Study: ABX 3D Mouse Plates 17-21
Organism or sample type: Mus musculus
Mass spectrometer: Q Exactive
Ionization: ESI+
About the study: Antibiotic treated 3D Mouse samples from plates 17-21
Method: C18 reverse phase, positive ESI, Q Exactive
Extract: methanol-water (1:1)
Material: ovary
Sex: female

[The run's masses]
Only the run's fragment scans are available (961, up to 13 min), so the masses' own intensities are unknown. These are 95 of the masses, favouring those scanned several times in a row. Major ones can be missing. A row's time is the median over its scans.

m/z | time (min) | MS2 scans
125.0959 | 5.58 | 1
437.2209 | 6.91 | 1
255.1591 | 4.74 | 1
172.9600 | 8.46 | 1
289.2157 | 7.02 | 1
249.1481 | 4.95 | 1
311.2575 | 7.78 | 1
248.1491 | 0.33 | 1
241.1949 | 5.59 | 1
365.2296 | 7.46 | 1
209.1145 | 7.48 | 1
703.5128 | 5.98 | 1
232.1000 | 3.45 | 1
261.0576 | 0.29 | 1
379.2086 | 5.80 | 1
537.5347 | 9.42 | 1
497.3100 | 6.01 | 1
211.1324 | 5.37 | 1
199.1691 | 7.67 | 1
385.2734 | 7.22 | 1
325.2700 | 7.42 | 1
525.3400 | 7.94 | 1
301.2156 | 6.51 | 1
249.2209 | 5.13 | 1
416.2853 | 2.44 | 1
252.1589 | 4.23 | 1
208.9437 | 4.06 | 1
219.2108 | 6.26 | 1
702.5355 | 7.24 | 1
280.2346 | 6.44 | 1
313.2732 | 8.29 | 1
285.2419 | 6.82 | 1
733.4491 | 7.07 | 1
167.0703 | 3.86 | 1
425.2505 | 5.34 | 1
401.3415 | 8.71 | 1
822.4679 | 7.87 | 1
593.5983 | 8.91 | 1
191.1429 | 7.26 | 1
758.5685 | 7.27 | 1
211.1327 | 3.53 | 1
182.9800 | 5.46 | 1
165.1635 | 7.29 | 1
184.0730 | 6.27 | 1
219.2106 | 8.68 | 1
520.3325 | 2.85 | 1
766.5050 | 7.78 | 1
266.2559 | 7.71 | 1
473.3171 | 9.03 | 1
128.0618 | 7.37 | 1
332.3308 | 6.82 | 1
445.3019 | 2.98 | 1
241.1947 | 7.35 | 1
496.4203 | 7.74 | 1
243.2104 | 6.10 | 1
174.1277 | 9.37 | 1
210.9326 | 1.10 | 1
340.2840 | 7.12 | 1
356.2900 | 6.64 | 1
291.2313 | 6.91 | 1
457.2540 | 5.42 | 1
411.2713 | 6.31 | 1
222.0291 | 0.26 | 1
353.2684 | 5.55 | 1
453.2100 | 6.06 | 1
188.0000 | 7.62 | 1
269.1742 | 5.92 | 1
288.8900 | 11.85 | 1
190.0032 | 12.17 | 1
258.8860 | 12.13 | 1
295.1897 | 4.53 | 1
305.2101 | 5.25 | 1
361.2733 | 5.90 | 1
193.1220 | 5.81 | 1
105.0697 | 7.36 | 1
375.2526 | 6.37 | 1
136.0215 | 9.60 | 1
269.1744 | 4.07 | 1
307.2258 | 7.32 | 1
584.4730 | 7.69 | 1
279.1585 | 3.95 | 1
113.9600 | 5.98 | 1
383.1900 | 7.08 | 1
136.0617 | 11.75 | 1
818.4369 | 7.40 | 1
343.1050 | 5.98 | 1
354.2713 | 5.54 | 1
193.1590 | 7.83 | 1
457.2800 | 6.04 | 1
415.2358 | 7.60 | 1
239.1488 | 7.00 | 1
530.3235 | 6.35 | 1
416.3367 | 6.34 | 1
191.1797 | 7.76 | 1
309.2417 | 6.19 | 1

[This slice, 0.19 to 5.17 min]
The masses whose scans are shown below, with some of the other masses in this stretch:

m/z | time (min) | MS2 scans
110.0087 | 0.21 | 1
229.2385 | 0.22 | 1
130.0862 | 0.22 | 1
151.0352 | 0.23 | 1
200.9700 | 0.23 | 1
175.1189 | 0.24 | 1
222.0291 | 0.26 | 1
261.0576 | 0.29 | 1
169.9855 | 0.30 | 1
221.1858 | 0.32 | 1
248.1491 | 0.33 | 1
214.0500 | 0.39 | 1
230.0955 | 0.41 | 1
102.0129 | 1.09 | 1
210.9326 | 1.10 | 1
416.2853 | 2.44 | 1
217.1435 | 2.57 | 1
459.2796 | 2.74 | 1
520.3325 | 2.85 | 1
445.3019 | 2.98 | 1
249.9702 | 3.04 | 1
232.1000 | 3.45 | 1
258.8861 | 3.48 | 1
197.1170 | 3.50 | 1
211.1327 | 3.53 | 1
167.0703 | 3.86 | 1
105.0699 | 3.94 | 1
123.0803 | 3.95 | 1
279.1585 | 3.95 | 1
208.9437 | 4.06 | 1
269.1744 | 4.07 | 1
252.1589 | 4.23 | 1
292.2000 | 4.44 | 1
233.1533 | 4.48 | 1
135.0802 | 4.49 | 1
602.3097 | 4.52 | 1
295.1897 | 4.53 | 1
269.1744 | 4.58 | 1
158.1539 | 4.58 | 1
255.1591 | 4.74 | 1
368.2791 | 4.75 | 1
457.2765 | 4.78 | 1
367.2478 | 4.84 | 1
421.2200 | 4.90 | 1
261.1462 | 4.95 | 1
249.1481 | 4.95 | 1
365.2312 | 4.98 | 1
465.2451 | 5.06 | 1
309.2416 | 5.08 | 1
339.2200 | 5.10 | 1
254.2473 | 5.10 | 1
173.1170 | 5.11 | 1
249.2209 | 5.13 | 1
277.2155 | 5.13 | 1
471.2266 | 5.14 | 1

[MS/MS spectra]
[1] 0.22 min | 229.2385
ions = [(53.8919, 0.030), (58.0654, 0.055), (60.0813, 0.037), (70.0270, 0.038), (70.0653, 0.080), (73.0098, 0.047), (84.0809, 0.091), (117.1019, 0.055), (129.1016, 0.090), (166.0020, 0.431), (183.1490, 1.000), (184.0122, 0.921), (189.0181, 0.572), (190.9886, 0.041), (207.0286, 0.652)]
Composition C12H29N4+; not identified further. A better scan would help confirm this. Some main peaks are unassigned, so the spectrum may be mixed.

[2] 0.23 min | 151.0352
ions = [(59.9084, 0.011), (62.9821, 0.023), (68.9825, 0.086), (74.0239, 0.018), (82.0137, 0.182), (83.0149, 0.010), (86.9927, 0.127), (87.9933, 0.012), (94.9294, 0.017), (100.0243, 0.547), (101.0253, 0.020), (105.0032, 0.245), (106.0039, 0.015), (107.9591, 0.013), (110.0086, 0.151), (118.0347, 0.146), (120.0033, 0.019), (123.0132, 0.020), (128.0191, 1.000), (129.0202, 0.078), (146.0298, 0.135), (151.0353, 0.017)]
Reads as magnesium adduct ion (MgC5H7N2O2+). Estimated probability 0.79.

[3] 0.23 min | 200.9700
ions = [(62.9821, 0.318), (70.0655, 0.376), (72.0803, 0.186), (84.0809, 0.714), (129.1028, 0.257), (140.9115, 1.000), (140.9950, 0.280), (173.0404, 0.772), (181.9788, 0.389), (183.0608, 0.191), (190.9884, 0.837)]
Reads as inorganic or metal-containing ion. A better scan would help confirm this. Estimated probability 0.78.

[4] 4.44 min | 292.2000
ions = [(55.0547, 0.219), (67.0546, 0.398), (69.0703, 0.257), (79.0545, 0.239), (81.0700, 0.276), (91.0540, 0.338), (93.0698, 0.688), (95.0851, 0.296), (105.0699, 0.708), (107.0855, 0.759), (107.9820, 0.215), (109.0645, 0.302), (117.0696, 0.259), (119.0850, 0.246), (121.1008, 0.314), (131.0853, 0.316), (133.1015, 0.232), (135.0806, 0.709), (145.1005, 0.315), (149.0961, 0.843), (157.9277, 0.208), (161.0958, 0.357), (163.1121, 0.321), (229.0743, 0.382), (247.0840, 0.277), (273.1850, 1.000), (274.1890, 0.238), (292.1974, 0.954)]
Small ions: 149.0961 C10H13O+, 131.0853 C10H11+, 121.1008 C9H13+, 119.0850 C9H11+, 117.0696 C9H9+, 109.0645 C7H9O+, 107.0855 C8H11+, 105.0699 C8H9+, 95.0851 C7H11+, 93.0698 C7H9+, 91.0540 C7H7+, 81.0700 C6H9+, 79.0545 C6H7+, 69.0703 C5H9+, 67.0546 C5H7+, 55.0547 C4H7+. Commonly read as 91.0540 (benzyl or tropylium), though other structures fit.

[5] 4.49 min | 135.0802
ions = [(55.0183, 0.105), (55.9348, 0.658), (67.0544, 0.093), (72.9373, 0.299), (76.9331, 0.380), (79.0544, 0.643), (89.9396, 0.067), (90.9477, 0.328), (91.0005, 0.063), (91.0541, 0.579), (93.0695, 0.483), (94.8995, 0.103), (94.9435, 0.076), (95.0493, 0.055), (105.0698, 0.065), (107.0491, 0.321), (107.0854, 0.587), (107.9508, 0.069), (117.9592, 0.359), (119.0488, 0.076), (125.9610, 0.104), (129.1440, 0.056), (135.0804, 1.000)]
Composition C9H11O+; not identified further. A better scan would help confirm this. Estimated probability 0.97.
Peak formulas, by exact mass:
  m/z 135.0804 precursor
  m/z 119.0488 C8H7O+ (loss of CH4)
  m/z 107.0854 C8H11+ (loss of CO)
  m/z 107.0491 C7H7O+ (loss of C2H4)
  m/z 105.0698 C8H9+ (loss of CH2O)
  m/z 95.0493 C6H7O+ (loss of C3H4)
  m/z 93.0695 C7H9+ (loss of C2H2O)
  m/z 91.0541 C7H7+ (loss of C2H4O)
  m/z 79.0544 C6H7+ (loss of C3H4O)
  m/z 67.0544 C5H7+ (loss of C4H4O)
  m/z 55.0183 C3H3O+ (loss of C6H8)
Ranked candidates for C9H10O [M+H]+:
  2-Phenylpropanal, CC(C=O)c1ccccc1: 0.24
  5-INDANOL, Oc1ccc2c(c1)CCC2: 0.04
  Cinnamic alcohol, OCC=Cc1ccccc1: 0.04
  none of these: 0.68

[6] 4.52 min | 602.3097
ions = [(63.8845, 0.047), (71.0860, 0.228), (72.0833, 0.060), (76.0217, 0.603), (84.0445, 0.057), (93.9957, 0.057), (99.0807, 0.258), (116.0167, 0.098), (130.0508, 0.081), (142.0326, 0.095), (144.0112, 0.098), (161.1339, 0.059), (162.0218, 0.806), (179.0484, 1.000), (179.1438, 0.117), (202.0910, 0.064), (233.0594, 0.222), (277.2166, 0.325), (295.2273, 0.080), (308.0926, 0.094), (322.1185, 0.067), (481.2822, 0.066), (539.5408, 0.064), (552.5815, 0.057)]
Best ion formula, uncertain: C28H48N3O9S+. Estimated probability 0.58.
Peak formulas, by exact mass:
  m/z 481.2822 C23H45O8S+ (loss of C5H3N3O)
  m/z 322.1185 C18H16N3O3+
  m/z 295.2273 C18H31O3+
  m/z 277.2166 C18H29O2+
  m/z 179.1438 C12H19O+
  m/z 162.0218 C5H8NO3S+
  m/z 144.0112 C5H6NO2S+
  m/z 142.0326 C6H8NOS+
  m/z 130.0508 C5H8NO3+
  m/z 116.0167 C4H6NOS+
  m/z 99.0807 C6H11O+
  m/z 93.9957 CH4NO2S+
  m/z 84.0445 C4H6NO+
  m/z 76.0217 C2H6NS+
  m/z 71.0860 C5H11+

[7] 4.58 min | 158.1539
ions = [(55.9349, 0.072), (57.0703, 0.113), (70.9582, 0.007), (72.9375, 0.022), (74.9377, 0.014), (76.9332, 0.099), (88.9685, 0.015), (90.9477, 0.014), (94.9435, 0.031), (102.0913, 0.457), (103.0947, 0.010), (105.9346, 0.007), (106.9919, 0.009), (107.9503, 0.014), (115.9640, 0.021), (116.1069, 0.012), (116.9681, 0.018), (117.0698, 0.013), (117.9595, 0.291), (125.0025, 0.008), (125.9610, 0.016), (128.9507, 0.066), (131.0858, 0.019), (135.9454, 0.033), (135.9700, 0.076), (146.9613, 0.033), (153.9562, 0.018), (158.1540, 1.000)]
C9H20NO+; most likely C9H19NO as [M+H]+. No structure assigned.

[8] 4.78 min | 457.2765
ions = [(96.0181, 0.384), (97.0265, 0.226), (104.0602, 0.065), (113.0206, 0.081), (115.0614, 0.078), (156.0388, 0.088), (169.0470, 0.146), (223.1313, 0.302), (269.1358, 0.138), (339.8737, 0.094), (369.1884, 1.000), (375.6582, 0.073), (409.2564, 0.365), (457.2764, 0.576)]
Unknown.

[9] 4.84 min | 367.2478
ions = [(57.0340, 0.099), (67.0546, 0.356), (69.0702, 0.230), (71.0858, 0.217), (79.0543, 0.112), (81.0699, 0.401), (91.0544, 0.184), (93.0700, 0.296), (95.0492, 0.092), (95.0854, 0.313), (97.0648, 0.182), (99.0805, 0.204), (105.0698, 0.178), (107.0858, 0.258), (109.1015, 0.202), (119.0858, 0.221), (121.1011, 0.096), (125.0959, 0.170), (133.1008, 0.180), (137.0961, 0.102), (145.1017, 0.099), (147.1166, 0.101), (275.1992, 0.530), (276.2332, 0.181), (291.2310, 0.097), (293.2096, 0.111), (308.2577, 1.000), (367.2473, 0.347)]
Best ion formula, uncertain: C21H35O5+. Estimated probability 0.69.
Peak formulas, by exact mass:
  m/z 367.2473 precursor
  m/z 291.2310 C19H31O2+ (loss of C2H4O3)
  m/z 147.1166 C11H15+
  m/z 145.1017 C11H13+
  m/z 137.0961 C9H13O+
  m/z 133.1008 C10H13+
  m/z 125.0959 C8H13O+
  m/z 121.1011 C9H13+
  m/z 119.0858 C9H11+
  m/z 109.1015 C8H13+
  m/z 107.0858 C8H11+
  m/z 105.0698 C8H9+
  m/z 99.0805 C6H11O+
  m/z 97.0648 C6H9O+
  m/z 95.0854 C7H11+
  m/z 95.0492 C6H7O+
  m/z 93.0700 C7H9+
  m/z 91.0544 C7H7+
  m/z 81.0699 C6H9+
  m/z 79.0543 C6H7+
  m/z 71.0858 C5H11+
  m/z 69.0702 C5H9+
  m/z 67.0546 C5H7+
  m/z 57.0340 C3H5O+

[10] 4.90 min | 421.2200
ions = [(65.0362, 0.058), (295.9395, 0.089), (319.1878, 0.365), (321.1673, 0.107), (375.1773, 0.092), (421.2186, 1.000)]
Best ion formula, uncertain: C21H34NaO7+. A better scan would help confirm this. Estimated probability 0.73.
Peak formulas, by exact mass:
  m/z 421.2186 precursor
  m/z 375.1773 C19H28NaO6+ (loss of C2H6O)
  m/z 321.1673 C16H26NaO5+ (loss of C5H8O2)
  m/z 319.1878 C17H28NaO4+ (loss of C4H6O3)

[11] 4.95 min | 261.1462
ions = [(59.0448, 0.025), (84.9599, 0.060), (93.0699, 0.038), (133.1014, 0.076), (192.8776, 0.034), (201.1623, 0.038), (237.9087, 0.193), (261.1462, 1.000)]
Small ions: 133.1014 C10H13+, 93.0699 C7H9+.

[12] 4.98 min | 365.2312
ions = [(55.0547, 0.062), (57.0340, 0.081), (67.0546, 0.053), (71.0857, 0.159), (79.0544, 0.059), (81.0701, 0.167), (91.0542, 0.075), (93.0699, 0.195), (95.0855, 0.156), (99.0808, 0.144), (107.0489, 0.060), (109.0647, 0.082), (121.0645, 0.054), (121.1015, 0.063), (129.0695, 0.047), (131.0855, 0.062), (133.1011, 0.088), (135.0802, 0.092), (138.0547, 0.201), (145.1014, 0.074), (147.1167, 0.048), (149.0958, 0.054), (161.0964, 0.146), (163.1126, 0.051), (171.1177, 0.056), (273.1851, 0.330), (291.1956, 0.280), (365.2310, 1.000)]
Best ion formula, uncertain: C21H33O5+. Estimated probability 0.78.
Peak formulas, by exact mass:
  m/z 365.2310 precursor
  m/z 291.1956 C18H27O3+ (loss of C3H6O2)
  m/z 273.1851 C18H25O2+ (loss of C3H8O3)
  m/z 171.1177 C13H15+ (loss of C8H18O5)
  m/z 161.0964 C11H13O+
  m/z 149.0958 C10H13O+
  m/z 147.1167 C11H15+
  m/z 145.1014 C11H13+
  m/z 135.0802 C9H11O+
  m/z 133.1011 C10H13+
  m/z 131.0855 C10H11+
  m/z 129.0695 C10H9+
  m/z 121.1015 C9H13+
  m/z 121.0645 C8H9O+
  m/z 109.0647 C7H9O+
  m/z 107.0489 C7H7O+
  m/z 99.0808 C6H11O+
  m/z 95.0855 C7H11+
  m/z 93.0699 C7H9+
  m/z 91.0542 C7H7+
  m/z 81.0701 C6H9+
  m/z 79.0544 C6H7+
  m/z 71.0857 C5H11+
  m/z 67.0546 C5H7+
  m/z 57.0340 C3H5O+
  m/z 55.0547 C4H7+

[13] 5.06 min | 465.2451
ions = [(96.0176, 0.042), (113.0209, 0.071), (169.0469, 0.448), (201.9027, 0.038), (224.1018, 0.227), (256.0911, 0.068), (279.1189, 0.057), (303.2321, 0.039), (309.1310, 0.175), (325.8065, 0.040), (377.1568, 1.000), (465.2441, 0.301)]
C23H38NaO8+; most likely C23H38O8 as [M+Na]+. No structure assigned. Estimated probability 0.81.
Peak formulas, by exact mass:
  m/z 465.2441 precursor
  m/z 377.1568 C18H26NaO7+ (loss of C5H12O)
  m/z 309.1310 C14H22NaO6+ (loss of C9H16O2)
  m/z 169.0469 C6H10NaO4+
  m/z 113.0209 C3H6NaO3+

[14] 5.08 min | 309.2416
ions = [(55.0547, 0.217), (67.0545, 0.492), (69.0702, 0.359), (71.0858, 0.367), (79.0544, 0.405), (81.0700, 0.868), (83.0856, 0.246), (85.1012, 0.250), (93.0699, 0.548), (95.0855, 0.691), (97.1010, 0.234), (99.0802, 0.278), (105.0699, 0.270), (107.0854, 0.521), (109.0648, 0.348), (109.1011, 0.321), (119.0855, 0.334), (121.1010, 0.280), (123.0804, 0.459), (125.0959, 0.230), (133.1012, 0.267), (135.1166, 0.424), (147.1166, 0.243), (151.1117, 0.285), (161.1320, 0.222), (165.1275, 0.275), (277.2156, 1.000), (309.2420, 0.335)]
Likely the lipid FA 18:3;O methyl ester (C19H32O3, [M+H]+). Estimated probability 0.72.
Peak formulas, by exact mass:
  m/z 309.2420 precursor
  m/z 277.2156 C18H29O2+ (loss of CH4O)
  m/z 165.1275 C11H17O+ (loss of C8H16O2)
  m/z 161.1320 C12H17+ (loss of C7H16O3)
  m/z 151.1117 C10H15O+ (loss of C9H18O2)
  m/z 147.1166 C11H15+ (loss of C8H18O3)
  m/z 135.1166 C10H15+ (loss of C9H18O3)
  m/z 133.1012 C10H13+ (loss of C9H20O3)
  m/z 125.0959 C8H13O+ (loss of C11H20O2)
  m/z 123.0804 C8H11O+ (loss of C11H22O2)
  m/z 121.1010 C9H13+ (loss of C10H20O3)
  m/z 119.0855 C9H11+ (loss of C10H22O3)
  m/z 109.1011 C8H13+
  m/z 109.0648 C7H9O+
  m/z 107.0854 C8H11+
  m/z 105.0699 C8H9+
  m/z 99.0802 C6H11O+
  m/z 97.1010 C7H13+
  m/z 95.0855 C7H11+
  m/z 93.0699 C7H9+
  m/z 85.1012 C6H13+
  m/z 83.0856 C6H11+
  m/z 81.0700 C6H9+
  m/z 79.0544 C6H7+
  m/z 71.0858 C5H11+
  m/z 69.0702 C5H9+
  m/z 67.0545 C5H7+
  m/z 55.0547 C4H7+

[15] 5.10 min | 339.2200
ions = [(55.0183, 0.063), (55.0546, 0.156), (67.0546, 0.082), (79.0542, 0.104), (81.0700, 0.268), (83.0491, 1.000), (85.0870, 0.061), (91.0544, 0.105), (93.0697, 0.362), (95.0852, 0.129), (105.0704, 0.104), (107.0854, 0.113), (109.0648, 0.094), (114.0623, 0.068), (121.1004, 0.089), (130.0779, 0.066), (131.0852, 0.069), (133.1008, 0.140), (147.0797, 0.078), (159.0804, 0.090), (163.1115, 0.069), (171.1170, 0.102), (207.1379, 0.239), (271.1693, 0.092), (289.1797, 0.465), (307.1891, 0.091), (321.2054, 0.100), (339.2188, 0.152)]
Small ions: 163.1115 C11H15O+, 133.1008 C10H13+, 131.0852 C10H11+, 109.0648 C7H9O+, 107.0854 C8H11+, 95.0852 C7H11+, 93.0697 C7H9+, 91.0544 C7H7+, 83.0491 C5H7O+, 81.0700 C6H9+, 79.0542 C6H7+, 67.0546 C5H7+, 55.0546 C4H7+, 55.0183 C3H3O+.

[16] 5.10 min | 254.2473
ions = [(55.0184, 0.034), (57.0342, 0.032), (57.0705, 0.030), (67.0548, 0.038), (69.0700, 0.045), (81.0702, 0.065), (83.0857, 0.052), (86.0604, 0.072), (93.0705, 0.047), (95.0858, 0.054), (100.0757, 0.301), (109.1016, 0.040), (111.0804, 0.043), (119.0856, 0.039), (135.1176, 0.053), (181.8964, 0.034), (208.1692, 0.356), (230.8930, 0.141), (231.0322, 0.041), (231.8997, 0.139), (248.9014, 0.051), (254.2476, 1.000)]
Composition C16H32NO+; not identified further. A better scan would help confirm this. Estimated probability 0.97.
Peak formulas, by exact mass:
  m/z 254.2476 precursor
  m/z 135.1176 C10H15+
  m/z 119.0856 C9H11+
  m/z 111.0804 C7H11O+ (loss of C9H21N)
  m/z 109.1016 C8H13+ (loss of C8H19NO)
  m/z 100.0757 C5H10NO+ (loss of C11H22)
  m/z 95.0858 C7H11+ (loss of C9H21NO)
  m/z 93.0705 C7H9+
  m/z 86.0604 C4H8NO+ (loss of C12H24)
  m/z 83.0857 C6H11+ (loss of C10H21NO)
  m/z 81.0702 C6H9+ (loss of C10H23NO)
  m/z 69.0700 C5H9+ (loss of C11H23NO)
  m/z 67.0548 C5H7+ (loss of C11H25NO)
  m/z 57.0705 C4H9+ (loss of C12H23NO)
  m/z 57.0342 C3H5O+ (loss of C13H27N)
  m/z 55.0184 C3H3O+ (loss of C13H29N)
Ranked candidates for C16H31NO [M+H]+:
  1-Dodecyl-2-pyrrolidinone, CCCCCCCCCCCCN1CCCC1=O: 0.12
  none of these: 0.88

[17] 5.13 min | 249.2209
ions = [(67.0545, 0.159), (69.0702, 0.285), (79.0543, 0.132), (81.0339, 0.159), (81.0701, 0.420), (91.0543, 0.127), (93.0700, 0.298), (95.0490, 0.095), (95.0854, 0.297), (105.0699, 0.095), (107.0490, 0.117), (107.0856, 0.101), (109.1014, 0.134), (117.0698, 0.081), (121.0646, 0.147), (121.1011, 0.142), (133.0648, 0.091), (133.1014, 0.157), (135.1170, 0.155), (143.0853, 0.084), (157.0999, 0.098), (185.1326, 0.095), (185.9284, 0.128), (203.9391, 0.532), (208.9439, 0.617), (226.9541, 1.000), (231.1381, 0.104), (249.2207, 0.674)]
Best ion formula, uncertain: C17H29O+. Estimated probability 0.88.
Peak formulas, by exact mass:
  m/z 249.2207 precursor
  m/z 135.1170 C10H15+ (loss of C7H14O)
  m/z 133.1014 C10H13+ (loss of C7H16O)
  m/z 121.1011 C9H13+ (loss of C8H16O)
  m/z 121.0646 C8H9O+ (loss of C9H20)
  m/z 117.0698 C9H9+
  m/z 109.1014 C8H13+ (loss of C9H16O)
  m/z 107.0856 C8H11+ (loss of C9H18O)
  m/z 107.0490 C7H7O+ (loss of C10H22)
  m/z 105.0699 C8H9+ (loss of C9H20O)
  m/z 95.0854 C7H11+ (loss of C10H18O)
  m/z 95.0490 C6H7O+ (loss of C11H22)
  m/z 93.0700 C7H9+ (loss of C10H20O)
  m/z 91.0543 C7H7+ (loss of C10H22O)
  m/z 81.0701 C6H9+ (loss of C11H20O)
  m/z 81.0339 C5H5O+ (loss of C12H24)
  m/z 79.0543 C6H7+ (loss of C11H22O)
  m/z 69.0702 C5H9+ (loss of C12H20O)
  m/z 67.0545 C5H7+ (loss of C12H22O)

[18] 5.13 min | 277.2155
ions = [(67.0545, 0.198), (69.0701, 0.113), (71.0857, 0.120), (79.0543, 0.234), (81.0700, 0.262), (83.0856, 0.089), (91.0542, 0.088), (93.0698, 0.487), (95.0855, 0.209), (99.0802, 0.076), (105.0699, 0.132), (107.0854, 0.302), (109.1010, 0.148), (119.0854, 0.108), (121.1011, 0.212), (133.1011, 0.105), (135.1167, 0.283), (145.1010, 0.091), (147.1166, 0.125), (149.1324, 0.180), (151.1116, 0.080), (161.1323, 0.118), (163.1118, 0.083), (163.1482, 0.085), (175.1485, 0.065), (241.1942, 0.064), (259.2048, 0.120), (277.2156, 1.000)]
Composition C18H29O2+; not identified further. Estimated probability 1.00.
Peak formulas, by exact mass:
  m/z 277.2156 precursor
  m/z 259.2048 C18H27O+ (loss of H2O)
  m/z 241.1942 C18H25+ (loss of 2 H2O)
  m/z 175.1485 C13H19+ (loss of C5H10O2)
  m/z 163.1482 C12H19+ (loss of C6H10O2)
  m/z 163.1118 C11H15O+ (loss of C7H14O)
  m/z 161.1323 C12H17+ (loss of C6H12O2)
  m/z 151.1116 C10H15O+ (loss of C8H14O)
  m/z 149.1324 C11H17+ (loss of C7H12O2)
  m/z 147.1166 C11H15+ (loss of C7H14O2)
  m/z 145.1010 C11H13+ (loss of C7H16O2)
  m/z 135.1167 C10H15+ (loss of C8H14O2)
  m/z 133.1011 C10H13+ (loss of C8H16O2)
  m/z 121.1011 C9H13+ (loss of C9H16O2)
  m/z 119.0854 C9H11+ (loss of C9H18O2)
  m/z 109.1010 C8H13+ (loss of C10H16O2)
  m/z 107.0854 C8H11+ (loss of C10H18O2)
  m/z 105.0699 C8H9+ (loss of C10H20O2)
  m/z 99.0802 C6H11O+ (loss of C12H18O)
  m/z 95.0855 C7H11+ (loss of C11H18O2)
  m/z 93.0698 C7H9+ (loss of C11H20O2)
  m/z 91.0542 C7H7+ (loss of C11H22O2)
  m/z 83.0856 C6H11+ (loss of C12H18O2)
  m/z 81.0700 C6H9+ (loss of C12H20O2)
  m/z 79.0543 C6H7+ (loss of C12H22O2)
  m/z 71.0857 C5H11+
  m/z 69.0701 C5H9+
  m/z 67.0545 C5H7+

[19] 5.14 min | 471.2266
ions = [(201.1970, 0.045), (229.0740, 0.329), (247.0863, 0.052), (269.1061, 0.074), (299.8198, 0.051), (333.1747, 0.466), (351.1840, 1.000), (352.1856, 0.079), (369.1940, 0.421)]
Formula candidates: C21H35N4O6S+ 0.19.

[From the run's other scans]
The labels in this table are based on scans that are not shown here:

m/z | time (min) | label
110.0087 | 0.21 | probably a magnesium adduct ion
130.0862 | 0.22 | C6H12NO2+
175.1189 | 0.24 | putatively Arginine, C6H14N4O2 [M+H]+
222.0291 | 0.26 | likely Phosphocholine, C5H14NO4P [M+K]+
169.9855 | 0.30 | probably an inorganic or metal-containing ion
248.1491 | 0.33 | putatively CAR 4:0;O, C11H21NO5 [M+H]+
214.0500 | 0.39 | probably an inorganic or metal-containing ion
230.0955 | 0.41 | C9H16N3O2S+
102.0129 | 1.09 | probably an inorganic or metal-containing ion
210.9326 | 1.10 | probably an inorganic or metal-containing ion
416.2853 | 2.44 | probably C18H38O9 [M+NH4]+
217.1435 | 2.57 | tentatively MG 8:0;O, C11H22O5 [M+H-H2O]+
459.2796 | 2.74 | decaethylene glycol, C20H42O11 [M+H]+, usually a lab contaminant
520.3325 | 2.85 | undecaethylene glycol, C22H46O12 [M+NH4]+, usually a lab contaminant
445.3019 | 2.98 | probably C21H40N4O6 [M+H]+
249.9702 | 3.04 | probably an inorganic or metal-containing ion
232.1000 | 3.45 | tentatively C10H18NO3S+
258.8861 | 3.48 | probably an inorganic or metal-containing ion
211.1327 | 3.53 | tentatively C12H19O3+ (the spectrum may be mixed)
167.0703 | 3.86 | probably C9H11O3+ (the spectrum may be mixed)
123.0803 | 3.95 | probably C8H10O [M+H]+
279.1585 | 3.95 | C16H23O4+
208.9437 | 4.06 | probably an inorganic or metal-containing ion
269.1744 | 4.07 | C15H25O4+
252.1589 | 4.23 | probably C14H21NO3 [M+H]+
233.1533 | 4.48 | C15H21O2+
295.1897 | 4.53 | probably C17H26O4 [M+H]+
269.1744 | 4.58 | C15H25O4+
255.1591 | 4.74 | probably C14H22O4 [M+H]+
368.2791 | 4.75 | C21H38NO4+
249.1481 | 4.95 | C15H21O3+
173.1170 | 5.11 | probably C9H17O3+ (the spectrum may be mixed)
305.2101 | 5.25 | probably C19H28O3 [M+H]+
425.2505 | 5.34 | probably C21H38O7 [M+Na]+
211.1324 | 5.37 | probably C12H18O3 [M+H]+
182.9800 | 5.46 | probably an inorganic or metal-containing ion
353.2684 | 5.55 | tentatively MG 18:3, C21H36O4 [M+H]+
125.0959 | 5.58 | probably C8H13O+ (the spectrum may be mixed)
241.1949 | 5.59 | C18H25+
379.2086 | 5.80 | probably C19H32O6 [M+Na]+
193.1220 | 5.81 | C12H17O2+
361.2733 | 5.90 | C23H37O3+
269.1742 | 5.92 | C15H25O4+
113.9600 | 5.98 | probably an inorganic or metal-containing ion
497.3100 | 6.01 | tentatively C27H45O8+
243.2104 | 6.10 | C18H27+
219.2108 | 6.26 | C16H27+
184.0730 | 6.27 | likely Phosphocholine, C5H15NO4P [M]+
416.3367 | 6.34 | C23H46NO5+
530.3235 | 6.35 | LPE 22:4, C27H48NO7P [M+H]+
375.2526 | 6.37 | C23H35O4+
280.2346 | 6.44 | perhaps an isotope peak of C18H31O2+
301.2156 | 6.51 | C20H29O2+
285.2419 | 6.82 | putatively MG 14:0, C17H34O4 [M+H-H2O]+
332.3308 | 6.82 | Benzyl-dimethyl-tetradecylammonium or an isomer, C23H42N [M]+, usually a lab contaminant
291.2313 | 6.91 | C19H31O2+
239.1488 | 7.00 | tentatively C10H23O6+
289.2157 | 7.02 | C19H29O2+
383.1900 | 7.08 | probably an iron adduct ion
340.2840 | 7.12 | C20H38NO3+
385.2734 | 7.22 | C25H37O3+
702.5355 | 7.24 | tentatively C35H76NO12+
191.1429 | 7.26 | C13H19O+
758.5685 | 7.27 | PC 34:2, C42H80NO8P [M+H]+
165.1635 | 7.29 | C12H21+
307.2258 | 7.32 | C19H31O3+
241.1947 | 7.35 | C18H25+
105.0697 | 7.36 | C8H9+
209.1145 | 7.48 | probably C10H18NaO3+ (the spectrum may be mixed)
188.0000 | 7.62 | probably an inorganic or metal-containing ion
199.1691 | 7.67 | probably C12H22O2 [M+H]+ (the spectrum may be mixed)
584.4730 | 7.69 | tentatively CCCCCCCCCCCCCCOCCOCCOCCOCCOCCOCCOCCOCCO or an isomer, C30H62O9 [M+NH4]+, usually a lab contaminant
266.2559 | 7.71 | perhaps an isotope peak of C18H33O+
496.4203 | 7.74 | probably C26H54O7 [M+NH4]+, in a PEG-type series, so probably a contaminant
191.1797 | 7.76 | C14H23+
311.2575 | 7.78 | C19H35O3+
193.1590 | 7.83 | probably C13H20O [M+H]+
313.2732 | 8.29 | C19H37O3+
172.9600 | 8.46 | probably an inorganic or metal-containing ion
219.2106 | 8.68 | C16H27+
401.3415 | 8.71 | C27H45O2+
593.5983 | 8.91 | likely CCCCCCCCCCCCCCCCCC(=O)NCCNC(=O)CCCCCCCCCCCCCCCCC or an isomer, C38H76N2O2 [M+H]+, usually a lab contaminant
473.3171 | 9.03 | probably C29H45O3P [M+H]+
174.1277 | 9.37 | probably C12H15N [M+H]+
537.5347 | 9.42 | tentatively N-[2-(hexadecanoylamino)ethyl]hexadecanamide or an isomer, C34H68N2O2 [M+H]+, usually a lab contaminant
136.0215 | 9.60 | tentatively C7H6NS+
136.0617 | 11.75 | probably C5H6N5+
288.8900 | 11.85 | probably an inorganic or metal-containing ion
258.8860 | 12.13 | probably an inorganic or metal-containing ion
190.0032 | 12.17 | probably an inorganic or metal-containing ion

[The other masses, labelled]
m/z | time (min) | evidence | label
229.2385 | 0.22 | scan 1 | probably C12H29N4+ (the spectrum may be mixed)
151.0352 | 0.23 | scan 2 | probably a magnesium adduct ion
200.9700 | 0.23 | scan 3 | probably an inorganic or metal-containing ion
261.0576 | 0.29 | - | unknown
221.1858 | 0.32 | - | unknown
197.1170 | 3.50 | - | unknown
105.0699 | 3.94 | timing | probably [M+H-H2O]+ of the molecule that gives 123.0803 (C8H10O)
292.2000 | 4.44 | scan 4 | unknown
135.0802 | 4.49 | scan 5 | probably C9H11O+
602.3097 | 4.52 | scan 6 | tentatively C28H48N3O9S+
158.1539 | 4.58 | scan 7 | probably C9H19NO [M+H]+
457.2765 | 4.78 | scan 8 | unknown
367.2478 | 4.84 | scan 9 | tentatively C21H35O5+
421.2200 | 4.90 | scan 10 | tentatively C21H34NaO7+
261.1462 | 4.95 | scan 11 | unknown
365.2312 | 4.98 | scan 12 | tentatively C21H33O5+
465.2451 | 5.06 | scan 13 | probably C23H38O8 [M+Na]+
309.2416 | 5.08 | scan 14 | likely FA 18:3;O methyl ester, C19H32O3 [M+H]+
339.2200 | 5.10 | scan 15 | unknown
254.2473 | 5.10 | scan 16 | probably C16H32NO+
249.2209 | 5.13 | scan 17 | tentatively C17H29O+
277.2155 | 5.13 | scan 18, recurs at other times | C18H29O2+ (perhaps background, or a peak's tail)
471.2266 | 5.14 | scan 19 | unknown
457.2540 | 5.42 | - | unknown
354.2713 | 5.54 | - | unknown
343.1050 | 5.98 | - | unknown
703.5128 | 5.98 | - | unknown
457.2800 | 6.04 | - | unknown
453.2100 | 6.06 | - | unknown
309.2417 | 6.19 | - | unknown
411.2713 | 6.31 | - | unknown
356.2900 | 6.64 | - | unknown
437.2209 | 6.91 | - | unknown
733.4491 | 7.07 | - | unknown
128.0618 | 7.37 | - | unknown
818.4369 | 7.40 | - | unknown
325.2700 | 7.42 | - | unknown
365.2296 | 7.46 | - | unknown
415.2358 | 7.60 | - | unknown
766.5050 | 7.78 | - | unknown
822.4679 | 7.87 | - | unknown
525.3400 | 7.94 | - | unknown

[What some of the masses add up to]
- At 3.95 min, 2 masses probably come from one molecule, C8H10O: 123.0803 [M+H]+ and 105.0699 [M+H-H2O]+.